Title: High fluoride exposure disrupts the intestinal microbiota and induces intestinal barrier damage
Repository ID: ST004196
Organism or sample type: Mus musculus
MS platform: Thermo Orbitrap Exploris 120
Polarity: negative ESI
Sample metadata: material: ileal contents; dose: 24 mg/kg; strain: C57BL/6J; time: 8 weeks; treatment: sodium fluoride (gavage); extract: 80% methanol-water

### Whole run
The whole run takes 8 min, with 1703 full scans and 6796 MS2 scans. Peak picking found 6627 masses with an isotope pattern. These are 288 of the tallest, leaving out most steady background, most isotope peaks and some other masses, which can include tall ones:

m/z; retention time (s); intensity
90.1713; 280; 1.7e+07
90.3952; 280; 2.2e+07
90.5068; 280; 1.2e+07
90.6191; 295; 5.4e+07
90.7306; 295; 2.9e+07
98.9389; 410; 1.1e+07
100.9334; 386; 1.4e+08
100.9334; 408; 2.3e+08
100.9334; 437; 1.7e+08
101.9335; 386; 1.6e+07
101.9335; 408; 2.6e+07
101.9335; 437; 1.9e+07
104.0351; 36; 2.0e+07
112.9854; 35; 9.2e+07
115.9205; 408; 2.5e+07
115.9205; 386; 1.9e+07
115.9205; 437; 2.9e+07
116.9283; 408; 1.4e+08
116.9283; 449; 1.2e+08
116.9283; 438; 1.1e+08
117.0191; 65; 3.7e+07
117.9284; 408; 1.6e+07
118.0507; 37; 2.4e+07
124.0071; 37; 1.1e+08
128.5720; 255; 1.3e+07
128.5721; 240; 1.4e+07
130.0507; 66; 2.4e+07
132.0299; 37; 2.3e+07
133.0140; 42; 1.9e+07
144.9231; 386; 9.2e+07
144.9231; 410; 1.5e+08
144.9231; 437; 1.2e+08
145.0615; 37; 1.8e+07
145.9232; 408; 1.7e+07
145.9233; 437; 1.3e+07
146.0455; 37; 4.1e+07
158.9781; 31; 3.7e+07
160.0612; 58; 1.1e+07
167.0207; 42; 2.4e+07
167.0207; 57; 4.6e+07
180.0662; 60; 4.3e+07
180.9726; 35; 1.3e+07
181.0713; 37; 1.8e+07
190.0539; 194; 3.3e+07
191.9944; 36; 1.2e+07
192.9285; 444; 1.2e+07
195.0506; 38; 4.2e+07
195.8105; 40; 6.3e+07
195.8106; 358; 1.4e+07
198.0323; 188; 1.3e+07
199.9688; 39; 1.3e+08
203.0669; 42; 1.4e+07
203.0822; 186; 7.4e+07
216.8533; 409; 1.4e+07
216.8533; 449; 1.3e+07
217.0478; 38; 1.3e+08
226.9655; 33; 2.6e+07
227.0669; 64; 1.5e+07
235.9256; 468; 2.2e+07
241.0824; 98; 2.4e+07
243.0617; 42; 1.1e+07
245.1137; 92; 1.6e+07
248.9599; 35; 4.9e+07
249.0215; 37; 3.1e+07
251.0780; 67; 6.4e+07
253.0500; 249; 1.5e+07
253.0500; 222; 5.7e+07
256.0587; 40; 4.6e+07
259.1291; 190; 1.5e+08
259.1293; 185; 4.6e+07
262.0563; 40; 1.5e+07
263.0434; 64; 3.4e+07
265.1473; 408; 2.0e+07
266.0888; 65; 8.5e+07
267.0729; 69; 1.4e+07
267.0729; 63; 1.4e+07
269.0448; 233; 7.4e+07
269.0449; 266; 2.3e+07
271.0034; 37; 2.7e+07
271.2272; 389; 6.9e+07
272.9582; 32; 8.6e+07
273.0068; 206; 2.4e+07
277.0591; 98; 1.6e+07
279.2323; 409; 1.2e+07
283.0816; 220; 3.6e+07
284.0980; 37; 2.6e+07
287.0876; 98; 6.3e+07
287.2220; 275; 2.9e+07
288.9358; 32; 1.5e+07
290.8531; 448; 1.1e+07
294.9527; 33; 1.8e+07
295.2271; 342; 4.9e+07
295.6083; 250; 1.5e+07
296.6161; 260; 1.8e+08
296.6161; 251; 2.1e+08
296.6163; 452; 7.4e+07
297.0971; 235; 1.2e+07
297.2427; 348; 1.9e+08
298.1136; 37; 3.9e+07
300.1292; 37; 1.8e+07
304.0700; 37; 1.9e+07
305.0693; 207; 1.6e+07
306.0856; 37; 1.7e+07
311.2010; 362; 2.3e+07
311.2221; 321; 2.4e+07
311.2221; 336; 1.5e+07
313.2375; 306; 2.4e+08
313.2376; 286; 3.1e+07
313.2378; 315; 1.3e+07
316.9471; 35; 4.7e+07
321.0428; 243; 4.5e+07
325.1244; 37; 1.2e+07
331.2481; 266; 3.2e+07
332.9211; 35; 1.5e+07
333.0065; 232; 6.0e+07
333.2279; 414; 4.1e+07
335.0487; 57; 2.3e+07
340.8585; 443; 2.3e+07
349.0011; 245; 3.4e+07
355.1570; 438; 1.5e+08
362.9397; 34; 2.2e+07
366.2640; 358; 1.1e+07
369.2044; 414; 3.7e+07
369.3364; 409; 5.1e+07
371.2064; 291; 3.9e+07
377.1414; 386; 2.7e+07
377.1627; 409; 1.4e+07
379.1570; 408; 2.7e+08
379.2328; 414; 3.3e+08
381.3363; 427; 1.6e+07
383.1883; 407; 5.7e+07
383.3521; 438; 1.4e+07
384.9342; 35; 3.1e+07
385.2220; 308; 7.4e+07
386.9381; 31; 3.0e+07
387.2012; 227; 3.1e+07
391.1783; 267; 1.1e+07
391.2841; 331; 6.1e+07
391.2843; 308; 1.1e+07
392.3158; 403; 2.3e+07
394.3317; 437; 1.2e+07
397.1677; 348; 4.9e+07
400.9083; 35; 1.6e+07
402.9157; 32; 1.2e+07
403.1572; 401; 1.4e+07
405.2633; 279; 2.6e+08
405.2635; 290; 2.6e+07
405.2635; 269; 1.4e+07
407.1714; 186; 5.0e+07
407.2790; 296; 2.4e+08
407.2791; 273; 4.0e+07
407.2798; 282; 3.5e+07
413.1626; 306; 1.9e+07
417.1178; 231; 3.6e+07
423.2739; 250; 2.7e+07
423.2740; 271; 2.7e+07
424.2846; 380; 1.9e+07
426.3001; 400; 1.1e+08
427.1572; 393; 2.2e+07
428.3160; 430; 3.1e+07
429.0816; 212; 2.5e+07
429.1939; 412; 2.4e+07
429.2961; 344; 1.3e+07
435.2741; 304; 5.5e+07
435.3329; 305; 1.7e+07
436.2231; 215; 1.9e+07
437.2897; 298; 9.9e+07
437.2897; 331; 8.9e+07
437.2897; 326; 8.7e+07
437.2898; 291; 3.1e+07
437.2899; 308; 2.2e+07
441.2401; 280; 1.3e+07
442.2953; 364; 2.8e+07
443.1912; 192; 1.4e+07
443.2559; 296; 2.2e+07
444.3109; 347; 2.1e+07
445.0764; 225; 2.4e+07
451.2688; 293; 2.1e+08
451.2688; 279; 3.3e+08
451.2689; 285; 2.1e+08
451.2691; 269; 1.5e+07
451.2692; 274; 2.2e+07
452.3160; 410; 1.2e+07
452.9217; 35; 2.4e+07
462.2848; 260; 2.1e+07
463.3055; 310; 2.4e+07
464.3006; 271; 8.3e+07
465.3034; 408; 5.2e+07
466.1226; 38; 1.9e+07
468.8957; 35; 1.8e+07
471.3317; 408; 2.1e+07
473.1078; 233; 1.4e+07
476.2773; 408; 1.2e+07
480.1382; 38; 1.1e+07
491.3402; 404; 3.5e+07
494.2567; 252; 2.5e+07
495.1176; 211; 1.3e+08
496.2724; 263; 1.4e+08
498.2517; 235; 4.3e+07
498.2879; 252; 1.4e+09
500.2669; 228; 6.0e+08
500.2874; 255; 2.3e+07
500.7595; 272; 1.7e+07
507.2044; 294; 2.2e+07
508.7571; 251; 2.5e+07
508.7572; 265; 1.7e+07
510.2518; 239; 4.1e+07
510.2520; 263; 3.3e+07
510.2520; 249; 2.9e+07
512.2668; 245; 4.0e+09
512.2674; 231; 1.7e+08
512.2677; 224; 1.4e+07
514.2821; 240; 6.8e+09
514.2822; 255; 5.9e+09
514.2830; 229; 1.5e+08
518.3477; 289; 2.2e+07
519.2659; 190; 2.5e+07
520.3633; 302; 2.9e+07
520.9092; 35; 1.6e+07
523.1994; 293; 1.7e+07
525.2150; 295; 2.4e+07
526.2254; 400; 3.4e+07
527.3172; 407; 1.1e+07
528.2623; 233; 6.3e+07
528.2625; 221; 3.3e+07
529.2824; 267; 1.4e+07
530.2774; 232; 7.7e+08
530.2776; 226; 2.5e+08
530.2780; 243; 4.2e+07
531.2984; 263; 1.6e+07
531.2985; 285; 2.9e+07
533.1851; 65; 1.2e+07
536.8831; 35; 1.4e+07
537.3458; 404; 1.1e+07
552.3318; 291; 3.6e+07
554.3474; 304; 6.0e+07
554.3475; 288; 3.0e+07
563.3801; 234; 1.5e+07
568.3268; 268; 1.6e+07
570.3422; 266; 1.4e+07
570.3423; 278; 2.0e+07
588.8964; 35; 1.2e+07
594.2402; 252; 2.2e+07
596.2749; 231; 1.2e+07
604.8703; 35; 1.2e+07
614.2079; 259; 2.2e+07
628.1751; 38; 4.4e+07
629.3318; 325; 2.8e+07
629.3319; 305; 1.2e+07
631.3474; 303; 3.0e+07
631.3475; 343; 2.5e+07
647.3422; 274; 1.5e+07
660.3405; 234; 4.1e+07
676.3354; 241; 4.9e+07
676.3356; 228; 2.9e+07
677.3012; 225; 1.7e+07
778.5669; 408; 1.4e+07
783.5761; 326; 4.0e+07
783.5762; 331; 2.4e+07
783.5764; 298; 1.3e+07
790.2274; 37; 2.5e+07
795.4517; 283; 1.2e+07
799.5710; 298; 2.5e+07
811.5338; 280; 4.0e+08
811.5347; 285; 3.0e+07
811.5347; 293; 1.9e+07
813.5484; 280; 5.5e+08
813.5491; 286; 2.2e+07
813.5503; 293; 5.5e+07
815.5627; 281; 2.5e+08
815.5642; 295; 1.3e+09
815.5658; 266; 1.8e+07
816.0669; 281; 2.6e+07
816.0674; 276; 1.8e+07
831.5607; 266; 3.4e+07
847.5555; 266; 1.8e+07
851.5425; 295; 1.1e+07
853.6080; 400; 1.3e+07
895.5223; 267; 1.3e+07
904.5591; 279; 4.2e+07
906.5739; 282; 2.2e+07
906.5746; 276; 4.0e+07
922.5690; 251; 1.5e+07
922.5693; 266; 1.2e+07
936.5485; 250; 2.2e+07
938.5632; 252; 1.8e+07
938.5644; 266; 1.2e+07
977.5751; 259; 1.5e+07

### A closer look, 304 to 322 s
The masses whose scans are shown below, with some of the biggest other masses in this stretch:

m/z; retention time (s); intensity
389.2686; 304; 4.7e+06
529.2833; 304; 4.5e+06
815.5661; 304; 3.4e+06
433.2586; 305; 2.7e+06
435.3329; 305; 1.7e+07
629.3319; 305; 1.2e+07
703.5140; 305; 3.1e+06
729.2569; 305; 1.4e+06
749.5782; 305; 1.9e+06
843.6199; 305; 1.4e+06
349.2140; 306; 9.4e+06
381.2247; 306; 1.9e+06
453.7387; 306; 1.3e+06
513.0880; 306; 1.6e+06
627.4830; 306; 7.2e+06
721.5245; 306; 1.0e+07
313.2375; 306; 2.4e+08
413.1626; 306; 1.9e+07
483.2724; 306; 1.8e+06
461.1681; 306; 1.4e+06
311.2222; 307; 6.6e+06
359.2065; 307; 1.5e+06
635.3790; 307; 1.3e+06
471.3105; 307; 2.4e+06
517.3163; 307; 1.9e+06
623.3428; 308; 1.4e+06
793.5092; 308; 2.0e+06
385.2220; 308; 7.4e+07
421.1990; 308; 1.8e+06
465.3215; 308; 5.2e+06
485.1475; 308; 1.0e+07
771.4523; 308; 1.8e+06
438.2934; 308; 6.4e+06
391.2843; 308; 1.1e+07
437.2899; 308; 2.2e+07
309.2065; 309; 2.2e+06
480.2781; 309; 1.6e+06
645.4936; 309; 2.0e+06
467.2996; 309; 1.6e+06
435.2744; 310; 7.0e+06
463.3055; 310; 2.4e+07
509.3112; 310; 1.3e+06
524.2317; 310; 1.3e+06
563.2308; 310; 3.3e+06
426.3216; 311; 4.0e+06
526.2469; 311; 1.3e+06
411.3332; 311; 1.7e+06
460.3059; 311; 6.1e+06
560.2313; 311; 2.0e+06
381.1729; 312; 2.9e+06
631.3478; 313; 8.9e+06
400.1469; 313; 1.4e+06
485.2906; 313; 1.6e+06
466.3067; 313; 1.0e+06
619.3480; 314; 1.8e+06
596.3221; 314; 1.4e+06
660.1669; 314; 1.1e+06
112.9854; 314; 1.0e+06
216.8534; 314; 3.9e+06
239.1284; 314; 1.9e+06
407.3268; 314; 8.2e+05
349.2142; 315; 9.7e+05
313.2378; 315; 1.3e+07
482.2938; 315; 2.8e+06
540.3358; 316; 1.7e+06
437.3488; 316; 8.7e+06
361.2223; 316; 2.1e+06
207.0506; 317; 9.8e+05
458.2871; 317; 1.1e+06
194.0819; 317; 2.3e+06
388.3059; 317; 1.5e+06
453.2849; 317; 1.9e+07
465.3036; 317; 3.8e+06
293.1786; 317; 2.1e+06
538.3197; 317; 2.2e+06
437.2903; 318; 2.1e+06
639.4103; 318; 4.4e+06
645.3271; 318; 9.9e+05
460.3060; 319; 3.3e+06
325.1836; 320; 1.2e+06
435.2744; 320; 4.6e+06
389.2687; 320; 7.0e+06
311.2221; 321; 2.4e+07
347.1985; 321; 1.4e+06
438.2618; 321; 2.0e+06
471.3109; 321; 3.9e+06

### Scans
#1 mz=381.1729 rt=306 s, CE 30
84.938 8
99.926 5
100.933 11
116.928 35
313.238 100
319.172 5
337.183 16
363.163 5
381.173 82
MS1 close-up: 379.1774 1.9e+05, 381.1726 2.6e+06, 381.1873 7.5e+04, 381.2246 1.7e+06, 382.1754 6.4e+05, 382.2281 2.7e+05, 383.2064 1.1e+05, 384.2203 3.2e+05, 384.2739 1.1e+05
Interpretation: Best ion formula, uncertain: C20H29O5S-. This ion alone may not settle the call. Some main peaks are unassigned, so the spectrum may be mixed.

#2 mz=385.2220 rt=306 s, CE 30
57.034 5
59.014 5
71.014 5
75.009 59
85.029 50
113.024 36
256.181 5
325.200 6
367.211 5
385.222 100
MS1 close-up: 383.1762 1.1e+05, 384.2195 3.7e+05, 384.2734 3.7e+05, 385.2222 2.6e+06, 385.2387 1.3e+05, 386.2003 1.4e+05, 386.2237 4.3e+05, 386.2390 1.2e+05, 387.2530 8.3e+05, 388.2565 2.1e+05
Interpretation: The ion is C20H33O7-. Confidence 1.00.
Peaks:
- 57.034: C3H5O-
- 59.014: C2H3O2-
- 71.014: C3H3O2-
- 75.009: C2H3O3-
- 85.029: C4H5O2-
- 113.024: C5H5O3-
- 367.211: C20H31O6-
- 385.222: precursor

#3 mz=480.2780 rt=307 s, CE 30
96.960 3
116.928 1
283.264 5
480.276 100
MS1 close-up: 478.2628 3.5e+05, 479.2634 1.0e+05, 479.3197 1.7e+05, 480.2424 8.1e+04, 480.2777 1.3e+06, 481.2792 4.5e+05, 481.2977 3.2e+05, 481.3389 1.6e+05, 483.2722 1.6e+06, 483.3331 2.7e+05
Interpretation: Best ion formula, uncertain: C26H42NO5S-. This ion alone may not settle the call. Confidence 0.67.
Peaks:
- 96.960: HO4S-
- 283.264: C18H35O2-
- 480.276: precursor

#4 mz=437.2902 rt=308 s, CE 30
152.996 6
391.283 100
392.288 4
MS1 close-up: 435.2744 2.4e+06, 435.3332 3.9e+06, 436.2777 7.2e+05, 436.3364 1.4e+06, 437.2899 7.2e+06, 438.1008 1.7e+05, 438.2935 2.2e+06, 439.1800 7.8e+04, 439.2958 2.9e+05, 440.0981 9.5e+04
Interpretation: The ion is C25H41O6-. Confidence 1.00. Class: Steroids and steroid derivatives.
Peaks:
- 391.283: C24H39O4-

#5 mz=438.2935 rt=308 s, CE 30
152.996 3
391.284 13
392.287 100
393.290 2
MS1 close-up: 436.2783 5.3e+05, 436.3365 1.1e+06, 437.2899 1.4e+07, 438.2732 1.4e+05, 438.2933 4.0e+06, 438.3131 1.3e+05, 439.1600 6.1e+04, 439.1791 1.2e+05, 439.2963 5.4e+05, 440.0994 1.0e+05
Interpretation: The ion is C25H41O6-. The selected precursor is its M+1 isotope peak.

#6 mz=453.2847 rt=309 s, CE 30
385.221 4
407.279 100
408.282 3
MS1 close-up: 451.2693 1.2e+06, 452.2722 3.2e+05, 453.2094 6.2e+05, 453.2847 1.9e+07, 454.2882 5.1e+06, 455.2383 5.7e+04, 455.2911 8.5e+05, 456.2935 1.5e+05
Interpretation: The ion is C25H41O7-. Confidence 1.00.
Peaks:
- 385.221: C20H33O7-
- 407.279: C24H39O5-

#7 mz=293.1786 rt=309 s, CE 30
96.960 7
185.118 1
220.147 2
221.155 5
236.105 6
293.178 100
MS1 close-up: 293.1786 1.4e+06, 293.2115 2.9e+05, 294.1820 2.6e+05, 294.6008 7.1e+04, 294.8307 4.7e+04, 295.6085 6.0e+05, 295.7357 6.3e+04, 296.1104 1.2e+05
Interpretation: [M-H]- of C14H30O4S; probably Myristyl sulfate, CCCCCCCCCCCCCCOS(=O)(=O)O or a near isomer. Confidence 0.79. Class: Organic sulfuric acids and derivatives.
Peaks:
- 96.960: HO4S-
- 185.118: C10H17O3-
- 221.155: C14H21O2-
- 293.178: precursor

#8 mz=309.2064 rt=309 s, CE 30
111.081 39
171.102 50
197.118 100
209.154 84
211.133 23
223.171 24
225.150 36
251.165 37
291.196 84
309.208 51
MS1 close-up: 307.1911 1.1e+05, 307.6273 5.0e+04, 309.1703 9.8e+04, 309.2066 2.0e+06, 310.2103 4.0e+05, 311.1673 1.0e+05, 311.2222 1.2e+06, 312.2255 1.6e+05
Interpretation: The ion is C18H29O4-. Confidence 1.00.
Peaks:
- 111.081: C7H11O-
- 171.102: C9H15O3-
- 197.118: C11H17O3-
- 209.154: C13H21O2-
- 211.133: C12H19O3-
- 225.150: C13H21O3-
- 251.165: C15H23O3-
- 291.196: C18H27O3-
- 309.208: precursor

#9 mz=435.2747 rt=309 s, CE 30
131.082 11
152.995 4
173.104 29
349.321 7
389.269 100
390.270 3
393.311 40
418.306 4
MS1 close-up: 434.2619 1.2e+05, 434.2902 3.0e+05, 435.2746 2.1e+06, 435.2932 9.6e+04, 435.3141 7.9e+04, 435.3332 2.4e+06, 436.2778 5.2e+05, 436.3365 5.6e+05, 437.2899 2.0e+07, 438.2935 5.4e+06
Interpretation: The ion is C25H39O6-. Confidence 0.99. Class: Steroids and steroid derivatives.
Peaks:
- 389.269: C24H37O4-

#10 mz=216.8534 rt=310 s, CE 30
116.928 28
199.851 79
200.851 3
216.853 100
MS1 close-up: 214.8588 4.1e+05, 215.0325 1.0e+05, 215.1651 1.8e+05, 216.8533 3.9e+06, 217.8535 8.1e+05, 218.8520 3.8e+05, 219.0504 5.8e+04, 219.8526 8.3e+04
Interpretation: Reads as inorganic or metal-containing ion. Confidence 0.80.

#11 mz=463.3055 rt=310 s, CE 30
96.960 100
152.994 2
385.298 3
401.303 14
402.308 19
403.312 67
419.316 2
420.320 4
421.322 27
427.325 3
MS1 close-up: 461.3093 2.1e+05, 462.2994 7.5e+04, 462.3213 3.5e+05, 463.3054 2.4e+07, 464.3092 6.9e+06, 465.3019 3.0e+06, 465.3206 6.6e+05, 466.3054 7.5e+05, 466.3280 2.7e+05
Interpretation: The ion is C27H43O6-. This scan alone may not settle the call. Some main peaks are unassigned, so the spectrum may be mixed.

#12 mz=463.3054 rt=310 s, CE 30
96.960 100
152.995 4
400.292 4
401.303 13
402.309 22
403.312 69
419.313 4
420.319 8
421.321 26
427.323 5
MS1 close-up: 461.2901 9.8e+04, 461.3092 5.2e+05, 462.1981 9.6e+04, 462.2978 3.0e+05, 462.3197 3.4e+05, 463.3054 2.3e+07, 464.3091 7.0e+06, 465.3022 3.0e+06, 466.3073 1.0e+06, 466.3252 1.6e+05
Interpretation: The ion is C27H43O6-. This scan alone may not settle the call. Some main peaks are unassigned, so the spectrum may be mixed.

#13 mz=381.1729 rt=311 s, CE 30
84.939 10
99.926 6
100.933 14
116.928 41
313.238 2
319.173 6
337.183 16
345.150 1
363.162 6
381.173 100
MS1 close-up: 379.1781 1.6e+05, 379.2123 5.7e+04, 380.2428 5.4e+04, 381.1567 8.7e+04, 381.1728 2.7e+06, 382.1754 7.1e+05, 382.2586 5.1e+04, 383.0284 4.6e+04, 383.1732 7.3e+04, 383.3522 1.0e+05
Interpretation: Probably not a sample metabolite as such: chromium adduct ion, CrC18H33O5-. Confidence 0.50.

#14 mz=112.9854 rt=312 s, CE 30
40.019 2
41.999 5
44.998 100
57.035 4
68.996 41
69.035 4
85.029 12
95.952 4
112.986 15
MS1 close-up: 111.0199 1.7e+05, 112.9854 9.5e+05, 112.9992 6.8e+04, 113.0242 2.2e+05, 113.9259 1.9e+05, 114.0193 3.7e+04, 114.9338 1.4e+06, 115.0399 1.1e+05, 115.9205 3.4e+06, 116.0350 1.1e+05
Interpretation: The ion is C2F3O2-. Some main peaks are unassigned, so the spectrum may be mixed.

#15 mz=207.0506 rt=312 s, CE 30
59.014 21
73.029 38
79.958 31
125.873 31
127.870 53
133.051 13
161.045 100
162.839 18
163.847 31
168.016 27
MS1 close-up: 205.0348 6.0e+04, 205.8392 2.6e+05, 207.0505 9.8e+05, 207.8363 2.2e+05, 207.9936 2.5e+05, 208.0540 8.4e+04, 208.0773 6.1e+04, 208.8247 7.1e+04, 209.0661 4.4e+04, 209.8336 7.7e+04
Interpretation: The ion is C7H11O7-. Some main peaks are unassigned, so the spectrum may be mixed.

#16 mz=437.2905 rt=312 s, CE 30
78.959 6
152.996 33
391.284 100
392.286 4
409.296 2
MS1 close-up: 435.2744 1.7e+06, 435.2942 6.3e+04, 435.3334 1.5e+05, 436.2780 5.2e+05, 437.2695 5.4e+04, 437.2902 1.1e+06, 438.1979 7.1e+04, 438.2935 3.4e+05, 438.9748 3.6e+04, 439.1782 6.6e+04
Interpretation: The ion is C25H41O6-. Confidence 0.98. Class: Steroids and steroid derivatives. This scan alone may not settle the call.
Peaks:
- 391.284: C24H39O4-

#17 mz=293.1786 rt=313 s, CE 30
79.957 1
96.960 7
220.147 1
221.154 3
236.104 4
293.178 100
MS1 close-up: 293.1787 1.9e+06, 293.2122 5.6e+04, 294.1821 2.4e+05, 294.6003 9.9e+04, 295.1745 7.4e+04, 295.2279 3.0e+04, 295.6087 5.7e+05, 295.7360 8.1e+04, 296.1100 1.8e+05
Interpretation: [M-H]- of C14H30O4S; a weak lead is Myristyl sulfate, CCCCCCCCCCCCCCOS(=O)(=O)O or something close to it. Confidence 0.51. Class: Organic sulfuric acids and derivatives.
Peaks:
- 96.960: HO4S-
- 221.154: C14H21O2-
- 293.178: precursor

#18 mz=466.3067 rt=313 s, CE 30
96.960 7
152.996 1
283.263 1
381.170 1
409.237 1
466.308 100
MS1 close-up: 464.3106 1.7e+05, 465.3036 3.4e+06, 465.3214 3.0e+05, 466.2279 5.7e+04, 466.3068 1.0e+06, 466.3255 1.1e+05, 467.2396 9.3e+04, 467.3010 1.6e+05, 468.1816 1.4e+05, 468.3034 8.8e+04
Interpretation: [M-H]- of C27H46O4S; probably cholesterol sulfate, CC(C)CCCC(C)C1CCC2C3CC=C4CC(OS(=O)(=O)O)CCC4(C)C3CCC12C or a near isomer. Confidence 0.75. Class: Steroids and steroid derivatives. The selected precursor is its M+1 isotope peak.

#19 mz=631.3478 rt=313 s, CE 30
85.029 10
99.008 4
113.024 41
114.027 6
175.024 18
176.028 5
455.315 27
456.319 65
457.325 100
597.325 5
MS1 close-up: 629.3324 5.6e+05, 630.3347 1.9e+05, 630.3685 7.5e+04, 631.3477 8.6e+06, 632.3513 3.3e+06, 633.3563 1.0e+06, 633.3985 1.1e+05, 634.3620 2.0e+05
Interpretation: Likely formula C35H52O10 ([M-H]-, ion C35H51O10-). Some main peaks are unassigned, so the spectrum may be mixed.

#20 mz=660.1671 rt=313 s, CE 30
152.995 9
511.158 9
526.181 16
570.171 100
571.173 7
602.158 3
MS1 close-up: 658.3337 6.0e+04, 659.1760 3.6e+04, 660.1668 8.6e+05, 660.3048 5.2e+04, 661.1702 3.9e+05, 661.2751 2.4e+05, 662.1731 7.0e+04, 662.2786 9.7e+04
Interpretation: No annotation.

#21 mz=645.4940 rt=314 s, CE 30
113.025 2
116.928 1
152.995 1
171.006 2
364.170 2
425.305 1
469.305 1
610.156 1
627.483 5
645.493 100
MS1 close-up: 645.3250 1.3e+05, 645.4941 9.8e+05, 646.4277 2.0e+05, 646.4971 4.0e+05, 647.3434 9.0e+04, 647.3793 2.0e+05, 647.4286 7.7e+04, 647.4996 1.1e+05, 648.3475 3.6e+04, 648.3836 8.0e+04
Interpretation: Best ion formula, uncertain: C36H69O9-. This scan alone may not settle the call.

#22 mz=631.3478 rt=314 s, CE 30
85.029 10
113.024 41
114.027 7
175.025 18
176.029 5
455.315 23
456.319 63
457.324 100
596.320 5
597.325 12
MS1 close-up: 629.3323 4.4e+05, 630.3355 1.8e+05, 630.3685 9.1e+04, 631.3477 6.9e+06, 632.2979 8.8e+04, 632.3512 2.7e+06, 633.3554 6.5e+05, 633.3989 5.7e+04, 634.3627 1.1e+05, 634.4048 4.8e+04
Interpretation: Likely formula C35H52O10 ([M-H]-, ion C35H51O10-). Some main peaks are unassigned, so the spectrum may be mixed.

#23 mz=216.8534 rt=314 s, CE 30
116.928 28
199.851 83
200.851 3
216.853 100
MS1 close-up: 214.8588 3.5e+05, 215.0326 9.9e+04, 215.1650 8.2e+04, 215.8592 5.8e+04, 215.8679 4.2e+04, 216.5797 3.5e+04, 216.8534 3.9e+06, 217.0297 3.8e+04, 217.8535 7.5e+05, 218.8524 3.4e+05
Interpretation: Reads as inorganic or metal-containing ion. Confidence 0.80.

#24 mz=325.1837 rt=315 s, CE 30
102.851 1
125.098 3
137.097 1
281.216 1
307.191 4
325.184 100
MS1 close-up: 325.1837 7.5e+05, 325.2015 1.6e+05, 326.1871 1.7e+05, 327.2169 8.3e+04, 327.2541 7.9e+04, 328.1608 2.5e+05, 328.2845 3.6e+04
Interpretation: Best ion formula, uncertain: C18H29O3S-. This scan alone may not settle the call.

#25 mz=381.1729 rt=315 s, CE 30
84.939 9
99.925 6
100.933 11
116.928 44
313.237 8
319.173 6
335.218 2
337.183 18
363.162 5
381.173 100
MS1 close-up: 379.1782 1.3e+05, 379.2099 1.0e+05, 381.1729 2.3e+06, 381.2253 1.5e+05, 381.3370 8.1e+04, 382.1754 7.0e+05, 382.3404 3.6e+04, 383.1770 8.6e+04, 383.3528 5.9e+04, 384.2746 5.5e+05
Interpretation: Probably not a sample metabolite as such: chromium adduct ion, CrC18H33O5-. Confidence 0.50.

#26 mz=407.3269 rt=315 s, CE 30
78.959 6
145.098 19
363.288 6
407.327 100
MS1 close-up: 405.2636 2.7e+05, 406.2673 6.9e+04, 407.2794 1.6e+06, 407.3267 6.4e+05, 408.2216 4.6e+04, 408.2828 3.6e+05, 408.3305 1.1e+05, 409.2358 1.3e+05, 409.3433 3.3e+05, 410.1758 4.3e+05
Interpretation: Likely formula C24H44N2O3 ([M-H]-, ion C24H43N2O3-). Confidence 0.93. Class: Carboxylic acids and derivatives. This scan alone may not settle the call. The spectrum may be mixed.
Peaks:
- 145.098: C6H13N2O2-
- 407.327: precursor

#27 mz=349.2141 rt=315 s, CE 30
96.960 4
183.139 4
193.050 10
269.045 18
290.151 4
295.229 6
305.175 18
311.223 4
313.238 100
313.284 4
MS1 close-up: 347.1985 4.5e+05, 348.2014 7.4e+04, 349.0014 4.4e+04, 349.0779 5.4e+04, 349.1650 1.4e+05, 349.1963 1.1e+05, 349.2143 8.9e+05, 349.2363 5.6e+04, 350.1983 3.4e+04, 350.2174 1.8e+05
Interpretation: Likely formula C18H34O4 ([M+Cl]-, ion C18H34ClO4-). Confidence 0.76. Class: Fatty Acyls.
Structure candidates for C18H34O4 [M+Cl]-, most likely first:
- 9-hydroxy-9-(5-pentyloxolan-2-yl)nonanoic acid, CCCCCC1CCC(C(O)CCCCCCCC(=O)O)O1 0.10
- not listed 0.90
Peaks:
- 313.238: C18H33O4-

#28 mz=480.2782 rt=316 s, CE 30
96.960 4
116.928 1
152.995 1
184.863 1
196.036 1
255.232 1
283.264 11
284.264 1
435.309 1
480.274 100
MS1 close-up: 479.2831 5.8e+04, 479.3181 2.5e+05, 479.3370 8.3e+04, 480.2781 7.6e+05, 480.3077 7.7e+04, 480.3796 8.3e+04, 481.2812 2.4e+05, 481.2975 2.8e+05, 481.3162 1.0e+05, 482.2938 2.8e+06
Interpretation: Candidate ion formulas, none certain: C26H42NO5S-, score 0.32.

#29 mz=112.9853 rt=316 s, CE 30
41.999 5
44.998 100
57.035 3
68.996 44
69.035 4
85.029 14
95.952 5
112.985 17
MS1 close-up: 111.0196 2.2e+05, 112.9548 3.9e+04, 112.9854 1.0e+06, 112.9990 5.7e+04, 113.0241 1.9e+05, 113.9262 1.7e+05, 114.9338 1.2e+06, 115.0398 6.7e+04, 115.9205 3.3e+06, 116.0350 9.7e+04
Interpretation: The ion is C2F3O2-. Some main peaks are unassigned, so the spectrum may be mixed.

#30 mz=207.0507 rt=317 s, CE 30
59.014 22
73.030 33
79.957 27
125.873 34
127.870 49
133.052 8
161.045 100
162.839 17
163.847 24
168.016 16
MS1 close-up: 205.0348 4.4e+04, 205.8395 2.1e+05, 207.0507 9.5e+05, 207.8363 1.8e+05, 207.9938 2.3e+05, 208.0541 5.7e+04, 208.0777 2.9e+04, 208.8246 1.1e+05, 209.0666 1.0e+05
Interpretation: The ion is C7H11O7-. Some main peaks are unassigned, so the spectrum may be mixed.

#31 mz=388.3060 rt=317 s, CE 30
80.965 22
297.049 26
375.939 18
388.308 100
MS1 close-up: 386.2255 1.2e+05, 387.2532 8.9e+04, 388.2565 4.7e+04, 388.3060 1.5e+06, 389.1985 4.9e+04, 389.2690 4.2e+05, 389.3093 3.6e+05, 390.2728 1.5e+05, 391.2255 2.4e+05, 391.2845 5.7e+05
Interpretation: Best ion formula, uncertain: C21H42NO5-.

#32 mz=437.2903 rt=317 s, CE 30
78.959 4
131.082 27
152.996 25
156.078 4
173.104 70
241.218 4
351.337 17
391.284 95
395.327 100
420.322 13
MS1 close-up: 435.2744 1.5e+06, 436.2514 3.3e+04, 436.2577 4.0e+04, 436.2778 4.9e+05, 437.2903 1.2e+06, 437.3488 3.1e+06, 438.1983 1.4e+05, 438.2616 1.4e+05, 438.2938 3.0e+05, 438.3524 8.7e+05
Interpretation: Best ion formula, uncertain: C25H41O6-. The spectrum may be mixed.

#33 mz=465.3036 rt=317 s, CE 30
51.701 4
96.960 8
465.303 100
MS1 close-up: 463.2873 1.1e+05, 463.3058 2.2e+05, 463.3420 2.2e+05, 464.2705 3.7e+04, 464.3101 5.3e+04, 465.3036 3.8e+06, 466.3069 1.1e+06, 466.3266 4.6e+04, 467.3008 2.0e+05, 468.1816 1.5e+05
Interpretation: [M-H]- of C27H46O4S; probably cholesterol sulfate, CC(C)CCCC(C)C1CCC2C3CC=C4CC(OS(=O)(=O)O)CCC4(C)C3CCC12C or a near isomer. Confidence 0.75. Class: Steroids and steroid derivatives. This scan alone may not settle the call.
Structure candidates for C27H46O4S [M-H]-, most likely first:
- cholesterol sulfate, CC(C)CCCC(C)C1CCC2C3CC=C4CC(OS(=O)(=O)O)CCC4(C)C3CCC12C 0.45
- CC(CCC(C)(C)C)C1CCC2C3CC=C4CC(OS(=O)(=O)O)CCC4(C)C3CCC12C 0.10
- CC(C)CCCC(C)C1CC2C3CC=C4CC(OS(=O)(=O)O)CCC4(C)C3CCC2(C)C1 0.03
- not listed 0.42
Peaks:
- 96.960: HO4S-
- 465.303: precursor

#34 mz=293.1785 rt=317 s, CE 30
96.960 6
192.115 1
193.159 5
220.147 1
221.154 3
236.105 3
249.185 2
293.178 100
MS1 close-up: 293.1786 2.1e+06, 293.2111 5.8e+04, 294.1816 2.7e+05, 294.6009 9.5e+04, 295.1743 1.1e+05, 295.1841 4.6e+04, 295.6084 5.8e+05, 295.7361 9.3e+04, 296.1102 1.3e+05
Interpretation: [M-H]- of C14H30O4S; a weak lead is Myristyl sulfate, CCCCCCCCCCCCCCOS(=O)(=O)O or something close to it. Confidence 0.63. Class: Organic sulfuric acids and derivatives. This scan alone may not settle the call.
Peaks:
- 96.960: HO4S-
- 193.159: C13H21O-
- 221.154: C14H21O2-
- 293.178: precursor

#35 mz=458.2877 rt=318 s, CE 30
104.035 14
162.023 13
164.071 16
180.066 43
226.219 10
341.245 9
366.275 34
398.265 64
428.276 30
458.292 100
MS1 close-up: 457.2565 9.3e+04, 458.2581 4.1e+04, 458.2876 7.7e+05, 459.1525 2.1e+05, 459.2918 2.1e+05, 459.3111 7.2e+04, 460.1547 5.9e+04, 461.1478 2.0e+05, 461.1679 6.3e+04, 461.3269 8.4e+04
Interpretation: No confident match or formula.

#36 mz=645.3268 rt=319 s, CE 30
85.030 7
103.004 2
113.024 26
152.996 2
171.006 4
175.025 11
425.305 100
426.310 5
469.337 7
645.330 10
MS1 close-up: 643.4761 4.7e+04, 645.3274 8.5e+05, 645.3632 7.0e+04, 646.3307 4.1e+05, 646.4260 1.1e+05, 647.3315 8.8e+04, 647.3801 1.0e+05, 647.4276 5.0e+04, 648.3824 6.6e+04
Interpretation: Best ion formula, uncertain: C35H49O11-. Confidence 0.51.
Peaks:
- 85.030: C4H5O2-
- 113.024: C5H5O3-
- 175.025: C6H7O6-
- 425.305: C28H41O3-
- 645.330: precursor

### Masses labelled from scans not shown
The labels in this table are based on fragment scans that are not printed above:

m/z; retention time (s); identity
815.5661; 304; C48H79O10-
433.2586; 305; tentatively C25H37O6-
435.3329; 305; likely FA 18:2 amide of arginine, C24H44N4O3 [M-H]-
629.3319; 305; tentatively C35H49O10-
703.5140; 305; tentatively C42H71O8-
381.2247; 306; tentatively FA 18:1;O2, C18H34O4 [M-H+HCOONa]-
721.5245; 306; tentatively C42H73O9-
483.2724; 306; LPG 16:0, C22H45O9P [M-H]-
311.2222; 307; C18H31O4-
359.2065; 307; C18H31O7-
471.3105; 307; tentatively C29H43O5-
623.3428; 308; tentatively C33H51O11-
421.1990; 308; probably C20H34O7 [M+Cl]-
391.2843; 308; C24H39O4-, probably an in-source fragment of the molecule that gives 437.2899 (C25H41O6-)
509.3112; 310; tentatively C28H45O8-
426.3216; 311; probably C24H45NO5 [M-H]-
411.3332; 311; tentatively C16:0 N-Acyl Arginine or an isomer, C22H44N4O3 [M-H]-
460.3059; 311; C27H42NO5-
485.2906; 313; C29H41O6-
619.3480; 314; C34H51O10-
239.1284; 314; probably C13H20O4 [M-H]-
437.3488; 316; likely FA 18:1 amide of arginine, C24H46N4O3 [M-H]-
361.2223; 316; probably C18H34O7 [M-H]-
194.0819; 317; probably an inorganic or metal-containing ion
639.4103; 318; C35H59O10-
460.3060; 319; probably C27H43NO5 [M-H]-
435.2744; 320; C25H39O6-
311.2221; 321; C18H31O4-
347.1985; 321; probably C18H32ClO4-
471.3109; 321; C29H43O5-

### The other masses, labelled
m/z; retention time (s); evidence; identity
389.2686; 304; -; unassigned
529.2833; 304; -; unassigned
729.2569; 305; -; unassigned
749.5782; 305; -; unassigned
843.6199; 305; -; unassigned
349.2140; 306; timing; probably [M+Cl]- of the molecule that gives 381.2247 (tentatively FA 18:1;O2)
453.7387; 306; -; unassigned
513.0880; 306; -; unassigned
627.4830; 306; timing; probably [2M-H]- of the molecule that gives 381.2247 (tentatively FA 18:1;O2)
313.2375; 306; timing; probably [M-H]- of the molecule that gives 381.2247 (tentatively FA 18:1;O2)
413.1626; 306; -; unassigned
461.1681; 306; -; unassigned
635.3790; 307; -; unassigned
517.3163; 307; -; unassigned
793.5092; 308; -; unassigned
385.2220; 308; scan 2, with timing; probably [M-H]- of the molecule that gives 421.1990 (C20H34O7)
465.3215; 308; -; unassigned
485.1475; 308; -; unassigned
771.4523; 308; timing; probably [2M-H]- of the molecule that gives 421.1990 (C20H34O7)
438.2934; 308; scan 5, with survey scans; probably an isotope peak of 437.2899
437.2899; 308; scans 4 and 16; C25H41O6-
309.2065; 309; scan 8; C18H29O4-
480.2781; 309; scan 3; tentatively C26H42NO5S-
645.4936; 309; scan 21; tentatively C36H69O9-
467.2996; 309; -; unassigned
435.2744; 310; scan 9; C25H39O6-
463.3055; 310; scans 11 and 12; probably C27H43O6- (the spectrum may be mixed)
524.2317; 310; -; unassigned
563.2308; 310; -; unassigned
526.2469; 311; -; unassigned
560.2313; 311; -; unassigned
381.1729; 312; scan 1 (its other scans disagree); tentatively C20H29O5S- (the spectrum may be mixed)
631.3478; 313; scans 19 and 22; probably C35H52O10 [M-H]- (the spectrum may be mixed)
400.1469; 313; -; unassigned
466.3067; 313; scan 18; perhaps an isotope peak of C27H45O4S-
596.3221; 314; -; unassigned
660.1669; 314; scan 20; unassigned
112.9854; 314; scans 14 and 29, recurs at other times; probably C2F3O2- (the spectrum may be mixed) (perhaps background, or a peak's tail)
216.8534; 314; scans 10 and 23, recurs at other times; probably an inorganic or metal-containing ion (perhaps background, or a peak's tail)
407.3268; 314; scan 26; probably C24H44N2O3 [M-H]- (the spectrum may be mixed)
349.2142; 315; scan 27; probably C18H34O4 [M+Cl]-
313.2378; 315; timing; probably [M-H]- of the molecule that gives 349.2142 (C18H34O4)
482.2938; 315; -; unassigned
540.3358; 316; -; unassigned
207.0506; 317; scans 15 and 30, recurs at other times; probably C7H11O7- (the spectrum may be mixed) (perhaps background, or a peak's tail)
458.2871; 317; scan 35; unassigned
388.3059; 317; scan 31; tentatively C21H42NO5-
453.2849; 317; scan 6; C25H41O7-
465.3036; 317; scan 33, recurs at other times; likely cholesterol sulfate or an isomer, C27H46O4S [M-H]- (perhaps background, or a peak's tail)
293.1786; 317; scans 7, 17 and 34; likely Myristyl sulfate or an isomer, C14H30O4S [M-H]-, usually a lab contaminant
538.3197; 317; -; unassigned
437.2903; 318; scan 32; tentatively C25H41O6- (the spectrum may be mixed)
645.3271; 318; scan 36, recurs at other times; tentatively C35H49O11- (perhaps background, or a peak's tail)
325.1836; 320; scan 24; tentatively C18H29O3S-
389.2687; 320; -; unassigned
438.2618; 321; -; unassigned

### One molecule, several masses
- At 306 s, 4 masses probably come from one molecule, tentatively FA 18:1;O2 (C18H34O4): 381.2247 [M-H+HCOONa]-, 313.2375 [M-H]-, 349.2140 [M+Cl]- and 627.4830 [2M-H]-.
- At 308 s, 3 masses probably come from one molecule, C20H34O7: 421.1990 [M+Cl]-, 385.2220 [M-H]- and 771.4523 [2M-H]-.
- At 315 s, 2 masses probably come from one molecule, C18H34O4: 349.2142 [M+Cl]- and 313.2378 [M-H]-.